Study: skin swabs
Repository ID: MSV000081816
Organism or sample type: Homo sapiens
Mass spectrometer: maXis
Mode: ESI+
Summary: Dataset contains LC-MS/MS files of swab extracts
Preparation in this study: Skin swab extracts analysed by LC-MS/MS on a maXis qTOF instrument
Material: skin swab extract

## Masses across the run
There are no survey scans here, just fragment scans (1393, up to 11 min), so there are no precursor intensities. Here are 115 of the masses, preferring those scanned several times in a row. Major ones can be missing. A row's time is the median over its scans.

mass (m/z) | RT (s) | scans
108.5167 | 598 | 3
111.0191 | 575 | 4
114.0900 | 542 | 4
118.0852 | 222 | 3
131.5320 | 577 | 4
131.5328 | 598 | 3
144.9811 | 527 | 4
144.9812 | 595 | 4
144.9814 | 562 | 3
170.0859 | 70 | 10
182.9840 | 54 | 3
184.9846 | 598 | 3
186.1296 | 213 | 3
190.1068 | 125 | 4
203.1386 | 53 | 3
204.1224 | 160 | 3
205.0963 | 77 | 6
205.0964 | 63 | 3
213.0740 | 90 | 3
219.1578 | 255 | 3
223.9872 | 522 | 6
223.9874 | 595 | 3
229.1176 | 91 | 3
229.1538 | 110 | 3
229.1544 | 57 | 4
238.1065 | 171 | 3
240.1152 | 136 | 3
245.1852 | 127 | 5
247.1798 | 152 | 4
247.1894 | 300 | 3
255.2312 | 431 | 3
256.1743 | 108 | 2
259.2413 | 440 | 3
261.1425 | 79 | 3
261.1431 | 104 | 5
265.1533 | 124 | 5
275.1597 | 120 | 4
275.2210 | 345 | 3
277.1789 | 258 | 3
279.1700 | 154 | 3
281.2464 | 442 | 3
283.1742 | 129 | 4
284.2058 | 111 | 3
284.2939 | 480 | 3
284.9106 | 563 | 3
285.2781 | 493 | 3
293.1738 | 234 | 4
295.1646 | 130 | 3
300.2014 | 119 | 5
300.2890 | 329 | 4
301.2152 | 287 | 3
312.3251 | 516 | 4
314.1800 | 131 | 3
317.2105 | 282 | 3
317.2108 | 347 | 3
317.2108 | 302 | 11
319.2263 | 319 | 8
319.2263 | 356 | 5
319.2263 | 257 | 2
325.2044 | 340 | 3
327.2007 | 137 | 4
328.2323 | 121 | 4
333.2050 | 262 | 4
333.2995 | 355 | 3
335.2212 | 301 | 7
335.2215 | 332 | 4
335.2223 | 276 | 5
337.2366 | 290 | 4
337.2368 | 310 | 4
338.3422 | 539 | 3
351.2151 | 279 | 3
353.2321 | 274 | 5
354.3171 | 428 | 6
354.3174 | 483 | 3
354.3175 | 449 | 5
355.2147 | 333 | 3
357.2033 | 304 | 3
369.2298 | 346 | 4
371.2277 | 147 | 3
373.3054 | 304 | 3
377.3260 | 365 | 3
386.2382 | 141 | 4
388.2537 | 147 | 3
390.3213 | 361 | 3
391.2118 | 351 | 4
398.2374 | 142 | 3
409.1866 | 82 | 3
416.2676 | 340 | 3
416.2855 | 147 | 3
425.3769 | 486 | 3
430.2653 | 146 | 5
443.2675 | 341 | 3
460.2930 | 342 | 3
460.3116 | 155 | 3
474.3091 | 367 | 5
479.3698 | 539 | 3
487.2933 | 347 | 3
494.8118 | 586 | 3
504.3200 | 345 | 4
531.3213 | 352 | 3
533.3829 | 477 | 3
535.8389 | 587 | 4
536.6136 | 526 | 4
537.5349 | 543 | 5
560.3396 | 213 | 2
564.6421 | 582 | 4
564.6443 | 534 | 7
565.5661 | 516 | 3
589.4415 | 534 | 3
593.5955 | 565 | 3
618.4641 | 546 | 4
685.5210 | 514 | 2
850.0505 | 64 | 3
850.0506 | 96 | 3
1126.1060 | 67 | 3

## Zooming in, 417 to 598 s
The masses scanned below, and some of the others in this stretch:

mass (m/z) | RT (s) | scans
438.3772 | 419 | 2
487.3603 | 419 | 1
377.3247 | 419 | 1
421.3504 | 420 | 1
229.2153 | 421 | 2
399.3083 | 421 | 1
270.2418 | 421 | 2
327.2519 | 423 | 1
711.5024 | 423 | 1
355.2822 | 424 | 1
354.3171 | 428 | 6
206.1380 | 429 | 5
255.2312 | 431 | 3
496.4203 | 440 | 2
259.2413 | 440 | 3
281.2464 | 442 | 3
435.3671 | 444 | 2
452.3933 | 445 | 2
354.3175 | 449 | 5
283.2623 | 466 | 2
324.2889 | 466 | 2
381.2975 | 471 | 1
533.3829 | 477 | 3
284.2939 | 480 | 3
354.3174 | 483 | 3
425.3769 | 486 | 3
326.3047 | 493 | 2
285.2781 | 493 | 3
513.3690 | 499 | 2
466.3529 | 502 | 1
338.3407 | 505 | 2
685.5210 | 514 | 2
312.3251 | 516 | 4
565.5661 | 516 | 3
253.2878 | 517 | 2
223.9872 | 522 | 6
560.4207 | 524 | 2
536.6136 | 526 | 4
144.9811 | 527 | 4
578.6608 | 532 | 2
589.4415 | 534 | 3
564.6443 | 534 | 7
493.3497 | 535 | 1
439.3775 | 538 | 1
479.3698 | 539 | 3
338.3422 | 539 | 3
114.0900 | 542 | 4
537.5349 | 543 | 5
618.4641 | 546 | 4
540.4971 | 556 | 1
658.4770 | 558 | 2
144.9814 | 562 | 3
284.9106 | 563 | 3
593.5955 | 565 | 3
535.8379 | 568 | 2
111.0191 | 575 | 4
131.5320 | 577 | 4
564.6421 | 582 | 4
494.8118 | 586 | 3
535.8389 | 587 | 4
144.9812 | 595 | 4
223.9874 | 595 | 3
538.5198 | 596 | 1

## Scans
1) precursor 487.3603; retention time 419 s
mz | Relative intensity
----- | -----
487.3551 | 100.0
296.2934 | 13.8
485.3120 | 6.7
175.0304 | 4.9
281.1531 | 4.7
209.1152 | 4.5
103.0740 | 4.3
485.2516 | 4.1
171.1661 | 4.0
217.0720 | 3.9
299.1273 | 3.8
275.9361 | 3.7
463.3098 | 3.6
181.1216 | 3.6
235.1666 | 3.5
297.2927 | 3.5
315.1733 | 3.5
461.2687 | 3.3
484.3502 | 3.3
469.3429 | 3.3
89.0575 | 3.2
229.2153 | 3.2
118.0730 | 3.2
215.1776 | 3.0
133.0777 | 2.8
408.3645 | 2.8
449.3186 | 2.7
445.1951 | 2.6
Ion formula probably C25H52NaO7+. This ion alone may not settle the call.

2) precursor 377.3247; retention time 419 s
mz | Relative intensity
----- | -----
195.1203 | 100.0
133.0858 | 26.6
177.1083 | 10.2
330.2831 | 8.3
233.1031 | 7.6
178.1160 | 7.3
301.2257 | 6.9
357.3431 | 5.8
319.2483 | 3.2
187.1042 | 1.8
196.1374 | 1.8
Ion formula probably C21H45O5+. A better scan would help confirm this.
Structure candidates for C21H44O5 [M+H]+, most likely first:
  2-[2-[2-(2-tridecoxyethoxy)ethoxy]ethoxy]ethanol, CCCCCCCCCCCCCOCCOCCOCCOCCO (0.29)
  none of these (0.71)

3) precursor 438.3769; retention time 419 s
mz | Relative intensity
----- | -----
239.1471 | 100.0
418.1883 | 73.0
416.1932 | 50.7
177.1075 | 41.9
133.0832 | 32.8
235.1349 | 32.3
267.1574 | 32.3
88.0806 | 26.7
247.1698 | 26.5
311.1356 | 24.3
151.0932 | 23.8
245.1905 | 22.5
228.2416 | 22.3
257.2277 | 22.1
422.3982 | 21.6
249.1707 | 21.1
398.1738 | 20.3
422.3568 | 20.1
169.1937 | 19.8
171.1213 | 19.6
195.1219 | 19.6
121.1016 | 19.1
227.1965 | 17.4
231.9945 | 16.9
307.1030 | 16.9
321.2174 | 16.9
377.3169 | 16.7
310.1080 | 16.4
Ion formula probably C23H52NO6+. A better scan would help confirm this. Much of the strong signal is not assigned to this ion.

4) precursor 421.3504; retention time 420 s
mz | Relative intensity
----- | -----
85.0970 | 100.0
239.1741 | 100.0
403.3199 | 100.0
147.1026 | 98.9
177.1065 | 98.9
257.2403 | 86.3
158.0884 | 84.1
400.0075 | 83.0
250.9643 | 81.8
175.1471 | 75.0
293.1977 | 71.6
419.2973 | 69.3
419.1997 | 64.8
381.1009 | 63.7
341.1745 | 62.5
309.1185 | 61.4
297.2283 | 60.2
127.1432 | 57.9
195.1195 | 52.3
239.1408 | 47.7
Ion formula C23H49O6+; adduct and structure open. A better scan would help confirm this. Much of the strong signal is not assigned to this ion.

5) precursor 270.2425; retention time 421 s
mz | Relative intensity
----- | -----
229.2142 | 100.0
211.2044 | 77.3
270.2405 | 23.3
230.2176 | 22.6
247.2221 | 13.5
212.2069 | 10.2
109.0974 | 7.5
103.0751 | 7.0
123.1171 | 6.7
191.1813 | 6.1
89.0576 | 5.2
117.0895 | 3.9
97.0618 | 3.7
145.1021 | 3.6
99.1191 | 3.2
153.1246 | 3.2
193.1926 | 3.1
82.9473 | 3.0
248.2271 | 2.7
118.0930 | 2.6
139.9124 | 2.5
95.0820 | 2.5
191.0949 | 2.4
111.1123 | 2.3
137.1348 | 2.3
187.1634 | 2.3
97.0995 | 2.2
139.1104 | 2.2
Ion formula probably C16H32NO2+.

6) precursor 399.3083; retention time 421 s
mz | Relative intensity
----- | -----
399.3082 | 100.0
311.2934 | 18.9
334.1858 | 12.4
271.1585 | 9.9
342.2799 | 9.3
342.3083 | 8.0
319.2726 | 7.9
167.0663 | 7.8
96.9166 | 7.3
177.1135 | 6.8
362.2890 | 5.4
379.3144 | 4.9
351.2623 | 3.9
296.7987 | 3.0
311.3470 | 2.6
Ion formula probably C23H43O5+. This ion alone may not settle the call.

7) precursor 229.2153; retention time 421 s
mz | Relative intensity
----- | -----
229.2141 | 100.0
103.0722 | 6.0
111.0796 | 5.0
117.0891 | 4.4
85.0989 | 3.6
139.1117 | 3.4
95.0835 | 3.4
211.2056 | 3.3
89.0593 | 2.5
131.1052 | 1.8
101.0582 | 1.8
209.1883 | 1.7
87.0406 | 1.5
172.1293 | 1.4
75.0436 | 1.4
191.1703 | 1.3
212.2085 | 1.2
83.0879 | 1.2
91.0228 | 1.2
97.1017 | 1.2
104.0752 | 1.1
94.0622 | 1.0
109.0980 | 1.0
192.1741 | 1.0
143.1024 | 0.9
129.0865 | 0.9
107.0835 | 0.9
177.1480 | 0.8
Neutral losses: H2O to 211.2056. Ion formula C14H29O2+; adduct and structure open.

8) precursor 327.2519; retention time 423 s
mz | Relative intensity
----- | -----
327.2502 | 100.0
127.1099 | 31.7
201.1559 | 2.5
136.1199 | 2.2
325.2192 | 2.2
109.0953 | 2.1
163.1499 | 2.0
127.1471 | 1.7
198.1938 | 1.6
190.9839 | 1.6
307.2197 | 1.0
Ion formula C19H35O4+; adduct and structure open. A better scan would help confirm this.

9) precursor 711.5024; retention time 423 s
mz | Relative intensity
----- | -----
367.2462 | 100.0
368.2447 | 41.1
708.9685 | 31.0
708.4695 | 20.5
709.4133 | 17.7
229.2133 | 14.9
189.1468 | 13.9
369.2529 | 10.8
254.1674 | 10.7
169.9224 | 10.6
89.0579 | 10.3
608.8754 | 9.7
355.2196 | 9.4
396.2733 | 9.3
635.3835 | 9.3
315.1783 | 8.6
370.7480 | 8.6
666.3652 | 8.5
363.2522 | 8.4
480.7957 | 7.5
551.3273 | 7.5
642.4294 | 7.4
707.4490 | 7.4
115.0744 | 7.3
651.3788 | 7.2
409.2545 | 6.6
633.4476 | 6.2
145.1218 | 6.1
Ion formula probably C38H72NaO10+.

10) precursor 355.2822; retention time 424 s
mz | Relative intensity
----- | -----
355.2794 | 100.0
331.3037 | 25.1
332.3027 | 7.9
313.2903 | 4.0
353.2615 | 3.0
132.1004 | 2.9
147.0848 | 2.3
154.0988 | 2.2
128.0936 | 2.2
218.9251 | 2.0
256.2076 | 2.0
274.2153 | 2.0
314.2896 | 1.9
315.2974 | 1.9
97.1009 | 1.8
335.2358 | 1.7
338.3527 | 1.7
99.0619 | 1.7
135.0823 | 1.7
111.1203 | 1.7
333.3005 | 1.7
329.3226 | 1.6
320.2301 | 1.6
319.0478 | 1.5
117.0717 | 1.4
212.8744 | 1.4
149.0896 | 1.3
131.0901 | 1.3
Ion formula probably C21H39O4+. A better scan would help confirm this.

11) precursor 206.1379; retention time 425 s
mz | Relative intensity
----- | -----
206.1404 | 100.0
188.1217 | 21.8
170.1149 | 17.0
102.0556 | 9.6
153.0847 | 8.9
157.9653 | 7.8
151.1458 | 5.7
Ion formula C9H20NO4+; adduct and structure open. A better scan would help confirm this.

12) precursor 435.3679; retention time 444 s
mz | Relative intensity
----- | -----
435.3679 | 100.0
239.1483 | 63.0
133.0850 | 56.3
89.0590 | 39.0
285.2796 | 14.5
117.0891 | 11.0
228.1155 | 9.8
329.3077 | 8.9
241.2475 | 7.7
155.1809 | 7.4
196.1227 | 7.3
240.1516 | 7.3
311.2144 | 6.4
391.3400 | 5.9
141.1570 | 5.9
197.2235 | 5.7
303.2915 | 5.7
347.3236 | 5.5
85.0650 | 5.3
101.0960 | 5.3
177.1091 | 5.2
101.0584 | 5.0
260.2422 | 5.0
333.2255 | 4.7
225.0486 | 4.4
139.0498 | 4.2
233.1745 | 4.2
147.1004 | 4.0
C24H51O6+; most likely C24H50O6 as [M+H]+. No structure assigned.
Structure candidates for C24H50O6 [M+H]+, most likely first:
  CCCCCCCCCCCCCCOCCOCCOCCOCCOCCO (0.47)
  none of these (0.53)

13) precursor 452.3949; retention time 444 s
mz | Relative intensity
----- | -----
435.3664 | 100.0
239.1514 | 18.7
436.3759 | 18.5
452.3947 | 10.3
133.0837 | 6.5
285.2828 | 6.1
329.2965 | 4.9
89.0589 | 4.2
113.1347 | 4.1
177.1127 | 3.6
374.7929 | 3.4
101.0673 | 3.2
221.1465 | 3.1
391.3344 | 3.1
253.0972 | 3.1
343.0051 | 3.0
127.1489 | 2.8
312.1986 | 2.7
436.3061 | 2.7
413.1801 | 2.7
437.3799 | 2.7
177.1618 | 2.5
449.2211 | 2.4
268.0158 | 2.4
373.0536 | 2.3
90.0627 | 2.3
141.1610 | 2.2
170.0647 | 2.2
Appears at about the same time as scan 12, and together they fit one molecule, C24H50O6, as [M+H]+ there and [M+NH4]+ here. So this ion is probably C24H54NO6+.

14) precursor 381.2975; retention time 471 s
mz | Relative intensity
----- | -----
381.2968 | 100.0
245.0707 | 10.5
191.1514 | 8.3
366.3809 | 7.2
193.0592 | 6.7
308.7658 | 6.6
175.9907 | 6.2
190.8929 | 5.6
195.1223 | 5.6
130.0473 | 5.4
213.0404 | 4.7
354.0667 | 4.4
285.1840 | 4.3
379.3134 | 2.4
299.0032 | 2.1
Ion formula C21H42NaO4+; adduct and structure open. This ion alone may not settle the call.

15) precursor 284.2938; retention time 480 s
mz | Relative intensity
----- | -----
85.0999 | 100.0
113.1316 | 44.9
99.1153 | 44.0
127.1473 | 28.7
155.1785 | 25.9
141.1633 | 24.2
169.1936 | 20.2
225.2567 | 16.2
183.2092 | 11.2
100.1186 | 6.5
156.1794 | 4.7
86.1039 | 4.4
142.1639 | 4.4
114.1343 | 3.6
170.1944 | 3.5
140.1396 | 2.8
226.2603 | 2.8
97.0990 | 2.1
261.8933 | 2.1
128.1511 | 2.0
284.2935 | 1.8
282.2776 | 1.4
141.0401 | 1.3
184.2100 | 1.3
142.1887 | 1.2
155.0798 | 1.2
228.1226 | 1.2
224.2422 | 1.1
Ion formula C18H38NO+; adduct and structure open.

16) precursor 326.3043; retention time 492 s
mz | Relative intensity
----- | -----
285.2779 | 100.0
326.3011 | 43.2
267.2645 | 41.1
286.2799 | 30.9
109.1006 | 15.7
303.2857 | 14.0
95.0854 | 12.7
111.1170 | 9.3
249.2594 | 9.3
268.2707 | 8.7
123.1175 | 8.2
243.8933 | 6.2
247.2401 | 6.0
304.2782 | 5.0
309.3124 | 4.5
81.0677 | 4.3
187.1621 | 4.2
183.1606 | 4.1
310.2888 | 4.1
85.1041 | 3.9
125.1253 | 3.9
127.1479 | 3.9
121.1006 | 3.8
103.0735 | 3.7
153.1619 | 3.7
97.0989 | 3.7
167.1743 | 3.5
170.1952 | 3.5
Ion formula C20H40NO2+; adduct and structure open.

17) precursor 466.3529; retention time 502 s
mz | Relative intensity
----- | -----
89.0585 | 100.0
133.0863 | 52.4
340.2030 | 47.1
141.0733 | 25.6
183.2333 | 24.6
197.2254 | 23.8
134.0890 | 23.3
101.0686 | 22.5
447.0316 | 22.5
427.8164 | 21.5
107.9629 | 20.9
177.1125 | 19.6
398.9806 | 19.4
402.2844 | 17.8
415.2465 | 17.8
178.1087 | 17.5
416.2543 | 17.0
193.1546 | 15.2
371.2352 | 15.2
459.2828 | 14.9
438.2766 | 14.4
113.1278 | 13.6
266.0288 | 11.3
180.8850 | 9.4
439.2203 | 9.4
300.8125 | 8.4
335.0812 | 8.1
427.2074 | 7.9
Ion formula probably C27H48NO5+.

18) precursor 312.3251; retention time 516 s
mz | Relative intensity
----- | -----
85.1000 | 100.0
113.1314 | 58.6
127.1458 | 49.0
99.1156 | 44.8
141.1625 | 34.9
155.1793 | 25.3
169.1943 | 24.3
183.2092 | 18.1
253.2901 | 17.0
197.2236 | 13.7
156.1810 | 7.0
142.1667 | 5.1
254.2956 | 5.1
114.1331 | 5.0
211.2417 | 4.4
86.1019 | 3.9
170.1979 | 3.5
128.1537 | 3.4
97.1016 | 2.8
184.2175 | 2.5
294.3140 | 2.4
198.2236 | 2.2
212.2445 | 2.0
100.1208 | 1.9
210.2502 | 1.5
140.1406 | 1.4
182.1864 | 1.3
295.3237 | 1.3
Ion formula C20H42NO+; adduct and structure open.

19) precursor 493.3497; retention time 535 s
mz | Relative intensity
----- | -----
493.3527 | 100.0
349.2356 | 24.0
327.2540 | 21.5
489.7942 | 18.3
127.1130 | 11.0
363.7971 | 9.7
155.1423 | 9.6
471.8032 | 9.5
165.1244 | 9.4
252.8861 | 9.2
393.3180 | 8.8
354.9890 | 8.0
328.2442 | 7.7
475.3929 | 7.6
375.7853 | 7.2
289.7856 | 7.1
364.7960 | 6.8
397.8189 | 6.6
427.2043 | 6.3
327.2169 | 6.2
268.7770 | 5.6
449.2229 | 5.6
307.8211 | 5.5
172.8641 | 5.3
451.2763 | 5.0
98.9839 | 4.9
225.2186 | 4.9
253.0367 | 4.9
Ion formula probably C27H50NaO6+.

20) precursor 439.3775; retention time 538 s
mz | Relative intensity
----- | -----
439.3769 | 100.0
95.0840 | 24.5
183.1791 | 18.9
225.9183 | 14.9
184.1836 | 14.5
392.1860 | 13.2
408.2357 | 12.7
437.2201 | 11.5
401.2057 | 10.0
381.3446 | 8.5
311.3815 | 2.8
Ion formula probably C27H51O4+. This ion alone may not settle the call.

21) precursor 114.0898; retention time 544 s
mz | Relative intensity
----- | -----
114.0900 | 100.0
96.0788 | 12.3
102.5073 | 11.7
Neutral losses: H2O to 96.0788. Ion formula C6H12NO+; adduct and structure open. A better scan would help confirm this.

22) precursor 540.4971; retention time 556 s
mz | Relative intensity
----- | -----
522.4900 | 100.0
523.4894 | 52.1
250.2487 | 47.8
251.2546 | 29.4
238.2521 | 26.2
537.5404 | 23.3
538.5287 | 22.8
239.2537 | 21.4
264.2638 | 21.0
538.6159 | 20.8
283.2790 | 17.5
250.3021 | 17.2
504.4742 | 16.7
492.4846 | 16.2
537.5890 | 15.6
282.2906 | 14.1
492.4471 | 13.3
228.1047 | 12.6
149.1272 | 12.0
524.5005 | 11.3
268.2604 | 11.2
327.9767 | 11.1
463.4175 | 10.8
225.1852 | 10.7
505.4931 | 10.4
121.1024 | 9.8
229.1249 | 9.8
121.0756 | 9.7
Neutral losses: H2O to 522.4900, 2 H2O to 504.4742. Ion formula C33H66NO4+; adduct and structure open. Much of the strong signal is not assigned to this ion.

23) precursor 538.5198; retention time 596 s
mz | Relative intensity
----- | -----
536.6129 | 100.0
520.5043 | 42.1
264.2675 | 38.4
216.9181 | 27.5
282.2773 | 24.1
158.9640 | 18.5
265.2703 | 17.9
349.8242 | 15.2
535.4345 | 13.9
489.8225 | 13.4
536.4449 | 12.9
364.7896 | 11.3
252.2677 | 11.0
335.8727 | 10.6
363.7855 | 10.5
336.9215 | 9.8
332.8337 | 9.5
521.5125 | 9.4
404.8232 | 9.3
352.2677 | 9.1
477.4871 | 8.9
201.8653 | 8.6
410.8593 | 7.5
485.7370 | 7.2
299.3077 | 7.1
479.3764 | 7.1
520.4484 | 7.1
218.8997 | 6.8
The fragments point to ceramide: Cer 18:1;O2/16:0, C34H67NO3, [M+H]+.

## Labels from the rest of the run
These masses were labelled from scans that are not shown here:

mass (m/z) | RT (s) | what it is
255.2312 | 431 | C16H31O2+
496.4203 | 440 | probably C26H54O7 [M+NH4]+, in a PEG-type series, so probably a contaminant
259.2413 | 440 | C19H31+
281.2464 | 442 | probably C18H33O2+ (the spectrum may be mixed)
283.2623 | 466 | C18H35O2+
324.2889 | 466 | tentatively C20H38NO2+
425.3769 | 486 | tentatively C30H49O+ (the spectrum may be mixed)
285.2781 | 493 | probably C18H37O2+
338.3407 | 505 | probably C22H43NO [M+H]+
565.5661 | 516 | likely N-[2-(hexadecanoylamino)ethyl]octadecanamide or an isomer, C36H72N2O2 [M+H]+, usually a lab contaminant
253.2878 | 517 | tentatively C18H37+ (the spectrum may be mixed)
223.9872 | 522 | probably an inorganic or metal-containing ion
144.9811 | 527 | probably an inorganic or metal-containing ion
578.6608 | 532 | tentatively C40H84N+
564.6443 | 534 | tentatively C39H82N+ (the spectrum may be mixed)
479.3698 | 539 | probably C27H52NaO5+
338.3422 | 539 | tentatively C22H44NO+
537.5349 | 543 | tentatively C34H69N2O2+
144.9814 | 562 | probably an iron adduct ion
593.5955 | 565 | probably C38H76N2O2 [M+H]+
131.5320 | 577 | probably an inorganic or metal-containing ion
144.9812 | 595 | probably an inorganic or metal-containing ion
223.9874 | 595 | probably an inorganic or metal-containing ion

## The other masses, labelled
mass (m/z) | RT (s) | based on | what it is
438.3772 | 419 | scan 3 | tentatively C23H52NO6+ (the spectrum may be mixed)
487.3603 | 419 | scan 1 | tentatively C25H52NaO7+
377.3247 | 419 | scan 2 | tentatively C21H45O5+
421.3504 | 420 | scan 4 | probably C23H49O6+ (the spectrum may be mixed)
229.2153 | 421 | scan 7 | probably C14H29O2+
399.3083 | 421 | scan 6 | tentatively C23H43O5+
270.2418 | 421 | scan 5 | tentatively C16H32NO2+
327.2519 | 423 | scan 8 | probably C19H35O4+
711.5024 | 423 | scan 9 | tentatively C38H72NaO10+
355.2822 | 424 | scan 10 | tentatively C21H39O4+
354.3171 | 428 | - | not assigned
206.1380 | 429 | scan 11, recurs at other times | probably C9H20NO4+ (perhaps background, or a peak's tail)
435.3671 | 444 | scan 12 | probably C24H50O6 [M+H]+
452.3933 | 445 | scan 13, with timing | probably [M+NH4]+ of the molecule that gives 435.3671 (C24H50O6)
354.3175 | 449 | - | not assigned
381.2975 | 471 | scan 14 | probably C21H42NaO4+
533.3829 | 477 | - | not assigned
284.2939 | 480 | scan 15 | C18H38NO+
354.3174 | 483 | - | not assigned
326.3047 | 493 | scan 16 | C20H40NO2+
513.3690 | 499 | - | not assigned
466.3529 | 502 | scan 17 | tentatively C27H48NO5+
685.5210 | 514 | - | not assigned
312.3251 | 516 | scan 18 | C20H42NO+
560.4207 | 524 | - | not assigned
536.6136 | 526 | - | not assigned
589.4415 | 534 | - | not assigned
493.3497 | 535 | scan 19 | tentatively C27H50NaO6+
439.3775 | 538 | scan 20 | tentatively C27H51O4+
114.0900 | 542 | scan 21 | probably C6H12NO+
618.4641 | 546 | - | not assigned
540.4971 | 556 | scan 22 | probably C33H66NO4+ (the spectrum may be mixed)
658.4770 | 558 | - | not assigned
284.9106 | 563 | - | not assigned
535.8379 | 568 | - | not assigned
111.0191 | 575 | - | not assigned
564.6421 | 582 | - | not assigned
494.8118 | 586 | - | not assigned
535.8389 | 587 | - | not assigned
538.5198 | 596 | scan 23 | Cer 18:1;O2/16:0, C34H67NO3 [M+H]+

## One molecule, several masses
- At 444 s, 2 masses probably come from one molecule, C24H50O6: 435.3671 [M+H]+ and 452.3933 [M+NH4]+.